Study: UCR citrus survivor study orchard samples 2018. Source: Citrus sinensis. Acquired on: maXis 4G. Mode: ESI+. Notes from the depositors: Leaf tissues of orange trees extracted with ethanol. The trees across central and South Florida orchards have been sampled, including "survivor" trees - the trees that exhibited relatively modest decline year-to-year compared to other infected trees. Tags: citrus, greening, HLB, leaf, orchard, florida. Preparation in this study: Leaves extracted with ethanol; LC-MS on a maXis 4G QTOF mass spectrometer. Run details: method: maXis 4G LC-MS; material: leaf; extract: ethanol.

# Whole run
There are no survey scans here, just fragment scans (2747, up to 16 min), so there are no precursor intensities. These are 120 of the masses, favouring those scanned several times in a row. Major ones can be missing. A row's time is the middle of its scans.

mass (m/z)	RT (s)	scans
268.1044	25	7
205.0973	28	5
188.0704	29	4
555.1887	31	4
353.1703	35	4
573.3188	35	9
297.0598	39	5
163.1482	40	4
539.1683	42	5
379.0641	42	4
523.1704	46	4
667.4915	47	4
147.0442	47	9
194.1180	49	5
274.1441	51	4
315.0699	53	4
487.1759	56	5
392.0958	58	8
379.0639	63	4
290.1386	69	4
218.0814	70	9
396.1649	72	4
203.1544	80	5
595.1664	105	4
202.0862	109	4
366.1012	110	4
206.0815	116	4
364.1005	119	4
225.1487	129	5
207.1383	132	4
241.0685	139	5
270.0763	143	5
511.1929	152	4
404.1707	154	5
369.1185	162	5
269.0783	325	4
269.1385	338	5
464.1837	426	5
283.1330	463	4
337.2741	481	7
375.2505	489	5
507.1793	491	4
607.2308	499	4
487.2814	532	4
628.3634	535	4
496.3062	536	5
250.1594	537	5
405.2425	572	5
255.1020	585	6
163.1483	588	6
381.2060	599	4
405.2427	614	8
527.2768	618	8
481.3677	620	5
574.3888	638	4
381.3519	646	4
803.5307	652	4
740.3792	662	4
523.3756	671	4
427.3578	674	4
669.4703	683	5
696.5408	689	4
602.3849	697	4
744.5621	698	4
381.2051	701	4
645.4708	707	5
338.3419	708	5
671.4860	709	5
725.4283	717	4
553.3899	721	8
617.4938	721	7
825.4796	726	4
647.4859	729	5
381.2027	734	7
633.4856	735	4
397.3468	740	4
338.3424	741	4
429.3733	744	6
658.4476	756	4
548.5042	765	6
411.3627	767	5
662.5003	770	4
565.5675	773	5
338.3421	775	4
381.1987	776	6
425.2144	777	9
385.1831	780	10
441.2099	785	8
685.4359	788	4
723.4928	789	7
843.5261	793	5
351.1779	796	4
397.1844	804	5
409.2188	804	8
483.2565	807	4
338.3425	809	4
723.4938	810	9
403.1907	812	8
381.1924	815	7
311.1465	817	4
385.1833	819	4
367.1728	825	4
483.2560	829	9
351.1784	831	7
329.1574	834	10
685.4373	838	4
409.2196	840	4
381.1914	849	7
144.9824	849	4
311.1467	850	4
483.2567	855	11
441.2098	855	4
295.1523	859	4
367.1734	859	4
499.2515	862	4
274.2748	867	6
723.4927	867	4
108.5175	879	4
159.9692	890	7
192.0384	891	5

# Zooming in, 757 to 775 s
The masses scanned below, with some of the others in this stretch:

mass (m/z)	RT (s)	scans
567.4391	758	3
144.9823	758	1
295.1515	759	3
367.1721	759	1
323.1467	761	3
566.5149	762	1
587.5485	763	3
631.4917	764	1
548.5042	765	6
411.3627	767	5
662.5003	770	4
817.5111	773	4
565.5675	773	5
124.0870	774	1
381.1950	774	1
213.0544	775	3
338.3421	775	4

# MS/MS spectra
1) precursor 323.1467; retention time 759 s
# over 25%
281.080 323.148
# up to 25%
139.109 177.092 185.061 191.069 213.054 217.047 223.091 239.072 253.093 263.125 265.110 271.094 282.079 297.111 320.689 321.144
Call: Tentative composition C15H24NaO6+.

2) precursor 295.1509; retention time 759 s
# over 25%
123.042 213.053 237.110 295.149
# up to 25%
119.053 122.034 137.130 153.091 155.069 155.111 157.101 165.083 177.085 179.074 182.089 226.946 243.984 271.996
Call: Small ions: 157.101 C12H13+, 122.034 C5H4N3O+.

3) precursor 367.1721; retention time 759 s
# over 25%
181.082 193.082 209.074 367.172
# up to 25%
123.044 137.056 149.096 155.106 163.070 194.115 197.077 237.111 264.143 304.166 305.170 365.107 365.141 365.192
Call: Tentative composition C17H28NaO7+. This spectrum alone may not be enough to confirm it.

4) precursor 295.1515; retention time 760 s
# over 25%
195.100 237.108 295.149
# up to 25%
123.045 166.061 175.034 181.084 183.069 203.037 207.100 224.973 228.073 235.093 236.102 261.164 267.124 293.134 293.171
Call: Mass differences fit H2S to 261.164.

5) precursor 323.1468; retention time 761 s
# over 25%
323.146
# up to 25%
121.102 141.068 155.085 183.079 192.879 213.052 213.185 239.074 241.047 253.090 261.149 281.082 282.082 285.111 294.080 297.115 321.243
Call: Small ions: 155.085 C12H11+, 121.102 C9H13+.

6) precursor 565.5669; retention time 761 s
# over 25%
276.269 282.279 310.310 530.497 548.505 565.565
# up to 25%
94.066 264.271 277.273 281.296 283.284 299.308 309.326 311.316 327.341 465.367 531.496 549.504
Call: Tentatively N-[2-(hexadecanoylamino)ethyl]octadecanamide, CCCCCCCCCCCCCCCCCC(=O)NCCNC(=O)CCCCCCCCCCCCCCC or a related isomer (C36H72N2O2, [M+H]+). Confidence 0.62.
Assigned peaks: 565.565 C36H73N2O2+ (precursor); 310.310 C20H40NO+; 309.326 C20H41N2+; 282.279 C18H36NO+; 281.296 C18H37N2+; 276.269 C19H34N+

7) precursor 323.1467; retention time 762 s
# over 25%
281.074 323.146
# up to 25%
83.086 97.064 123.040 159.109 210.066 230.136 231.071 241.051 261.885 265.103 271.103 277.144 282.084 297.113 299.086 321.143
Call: Small ions: 83.086 C6H11+.

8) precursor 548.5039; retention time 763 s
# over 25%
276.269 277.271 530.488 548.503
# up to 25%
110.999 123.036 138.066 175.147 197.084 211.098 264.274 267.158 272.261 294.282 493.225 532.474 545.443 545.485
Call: Likely the lipid Cer 35:3;O2 (C35H65NO3, [M+H]+).

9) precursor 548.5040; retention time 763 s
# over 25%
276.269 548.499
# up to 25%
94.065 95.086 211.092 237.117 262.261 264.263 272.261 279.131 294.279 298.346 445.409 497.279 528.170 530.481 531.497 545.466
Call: Likely the lipid Cer 35:3;O2 (C35H65NO3, [M+H]+). Confidence 0.75.
Assigned peaks: 548.499 C35H66NO3+ (precursor); 298.346 C20H44N+; 294.279 C19H36NO+; 276.269 C19H34N+; 95.086 C7H11+; 94.065 C6H8N+

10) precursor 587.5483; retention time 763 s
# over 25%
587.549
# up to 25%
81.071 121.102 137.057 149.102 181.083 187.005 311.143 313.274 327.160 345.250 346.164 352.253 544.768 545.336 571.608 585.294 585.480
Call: Tentative composition C36H72N2NaO2+. This ion alone may not settle the call.

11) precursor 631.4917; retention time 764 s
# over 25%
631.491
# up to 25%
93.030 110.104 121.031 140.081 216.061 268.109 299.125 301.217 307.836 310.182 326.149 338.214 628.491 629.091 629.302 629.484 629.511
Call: Tentative composition C39H67O6+. A better scan would help confirm this.

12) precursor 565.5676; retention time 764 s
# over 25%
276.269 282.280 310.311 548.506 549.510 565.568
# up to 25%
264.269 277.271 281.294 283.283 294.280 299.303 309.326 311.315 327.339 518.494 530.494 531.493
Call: The ion is C36H73N2O2+. Confidence 1.00.
Assigned peaks: 565.568 C36H73N2O2+ (precursor); 310.311 C20H40NO+; 309.326 C20H41N2+; 294.280 C19H36NO+; 282.280 C18H36NO+; 281.294 C18H37N2+; 276.269 C19H34N+; 264.269 C18H34N+

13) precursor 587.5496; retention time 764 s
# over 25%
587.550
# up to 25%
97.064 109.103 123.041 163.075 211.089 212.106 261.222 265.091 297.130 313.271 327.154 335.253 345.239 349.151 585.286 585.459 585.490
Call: Tentative composition C36H72N2NaO2+. This ion alone may not settle the call.

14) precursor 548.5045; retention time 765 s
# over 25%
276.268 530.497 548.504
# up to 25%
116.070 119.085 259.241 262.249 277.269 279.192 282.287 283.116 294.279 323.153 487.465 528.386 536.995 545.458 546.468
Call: Likely formula C35H65NO3 ([M+H]+, ion C35H66NO3+). Much of the strong signal is not assigned to this ion.

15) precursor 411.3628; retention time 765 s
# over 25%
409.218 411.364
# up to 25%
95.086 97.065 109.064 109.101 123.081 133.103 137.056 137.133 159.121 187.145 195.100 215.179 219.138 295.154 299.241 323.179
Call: The ion is C29H47O+. A better scan would help confirm this.

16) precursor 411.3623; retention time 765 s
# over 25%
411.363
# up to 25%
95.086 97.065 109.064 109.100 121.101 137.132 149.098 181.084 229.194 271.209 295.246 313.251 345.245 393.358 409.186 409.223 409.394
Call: Tentative composition C29H47O+.

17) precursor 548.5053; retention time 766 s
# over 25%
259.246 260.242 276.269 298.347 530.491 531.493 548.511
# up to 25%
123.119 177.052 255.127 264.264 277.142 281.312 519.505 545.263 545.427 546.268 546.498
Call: Tentative formulas, best first: C35H66NO3+, score 0.39.

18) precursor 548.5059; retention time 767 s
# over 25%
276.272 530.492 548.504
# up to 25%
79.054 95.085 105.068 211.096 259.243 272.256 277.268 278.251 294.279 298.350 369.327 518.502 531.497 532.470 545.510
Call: Tentative composition C35H66NO3+.

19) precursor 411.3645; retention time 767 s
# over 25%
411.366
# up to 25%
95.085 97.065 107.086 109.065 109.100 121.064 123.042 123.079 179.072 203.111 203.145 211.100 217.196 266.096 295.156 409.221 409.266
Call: Small ions: 109.100 C8H13+, 109.065 C7H9O+, 107.086 C8H11+, 97.065 C6H9O+, 95.085 C7H11+.

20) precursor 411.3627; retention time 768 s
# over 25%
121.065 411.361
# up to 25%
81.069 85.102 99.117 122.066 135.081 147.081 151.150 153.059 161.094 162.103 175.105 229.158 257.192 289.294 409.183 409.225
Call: Tentative composition C29H47O+. Confidence 0.58.
Assigned peaks: 411.361 C29H47O+ (precursor); 229.158 C16H21O+; 135.081 C9H11O+; 121.065 C8H9O+; 99.117 C7H15+; 85.102 C6H13+; 81.069 C6H9+
Ranked candidates for C29H46O [M+H]+: 0.15 stigmast-1,4-dien-3-one, CCC(CCC(C)C1CCC2C3CCC4=CC(=O)C=CC4(C)C3CCC12C)C(C)C; 0.07 5DFB5B8A-B23B-476A-A16D-E3081D5A7195, CCC(CCC(C)C1CCC2C3CCC4=CC=CC(=O)C4(C)C3CCC12C)C(C)C; 0.06 4-[4-[4-(4-pentylcyclohexyl)cyclohexyl]cyclohexyl]phenol, CCCCCC1CCC(C2CCC(C3CCC(c4ccc(O)cc4)CC3)CC2)CC1; 0.05 CCC(CCC(C)C1CCC2C3CC(=O)C4=CC=CCC4(C)C3CCC12C)C(C)C; 0.04 CCCCC1CCC(CCC2CCC3CC(c4ccc(OC)cc4)CCC3C2)CC1; 0.63 not listed

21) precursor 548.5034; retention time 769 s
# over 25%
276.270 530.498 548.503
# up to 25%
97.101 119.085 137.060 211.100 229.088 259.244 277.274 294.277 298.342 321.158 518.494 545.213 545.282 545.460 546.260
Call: Tentative composition C35H66NO3+.

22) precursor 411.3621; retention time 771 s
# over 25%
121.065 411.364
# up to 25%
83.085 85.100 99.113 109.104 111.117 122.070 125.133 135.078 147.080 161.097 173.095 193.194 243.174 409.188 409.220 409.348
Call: Tentative composition C29H47O+. A better scan would help confirm this. Confidence 0.80.
Assigned peaks: 411.364 C29H47O+ (precursor); 243.174 C17H23O+; 173.095 C12H13O+; 147.080 C10H11O+; 125.133 C9H17+; 121.065 C8H9O+; 111.117 C8H15+; 85.100 C6H13+; 83.085 C6H11+

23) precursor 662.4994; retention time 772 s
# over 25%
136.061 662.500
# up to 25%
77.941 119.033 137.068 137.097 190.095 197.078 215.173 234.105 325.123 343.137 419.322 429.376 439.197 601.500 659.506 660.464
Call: Tentative composition C40H64N5O3+. A better scan would help confirm this. Confidence 0.74.
Assigned peaks: 662.500 C40H64N5O3+ (precursor); 136.061 C5H6N5+

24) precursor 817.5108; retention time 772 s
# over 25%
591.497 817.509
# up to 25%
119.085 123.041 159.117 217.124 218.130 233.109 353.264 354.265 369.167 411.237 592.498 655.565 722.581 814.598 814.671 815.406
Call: Tentative composition C46H73O12+. This ion alone may not settle the call.

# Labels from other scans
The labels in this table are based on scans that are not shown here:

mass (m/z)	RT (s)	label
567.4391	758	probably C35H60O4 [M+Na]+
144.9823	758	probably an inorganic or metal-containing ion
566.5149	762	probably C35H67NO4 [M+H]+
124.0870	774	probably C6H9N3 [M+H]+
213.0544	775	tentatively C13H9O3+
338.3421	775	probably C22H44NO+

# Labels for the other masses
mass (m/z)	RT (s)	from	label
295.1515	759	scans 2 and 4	unknown
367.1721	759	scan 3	tentatively C17H28NaO7+
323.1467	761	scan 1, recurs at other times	tentatively C15H24NaO6+ (perhaps background, or a peak's tail)
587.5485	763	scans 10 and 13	tentatively C36H72N2NaO2+
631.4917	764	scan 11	tentatively C39H67O6+
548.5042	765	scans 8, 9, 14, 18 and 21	likely Cer 35:3;O2, C35H65NO3 [M+H]+
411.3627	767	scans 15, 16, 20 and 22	probably C29H47O+
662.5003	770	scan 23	tentatively C40H64N5O3+
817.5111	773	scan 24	tentatively C46H73O12+
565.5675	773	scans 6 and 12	tentatively N-[2-(hexadecanoylamino)ethyl]octadecanamide or an isomer, C36H72N2O2 [M+H]+, usually a lab contaminant
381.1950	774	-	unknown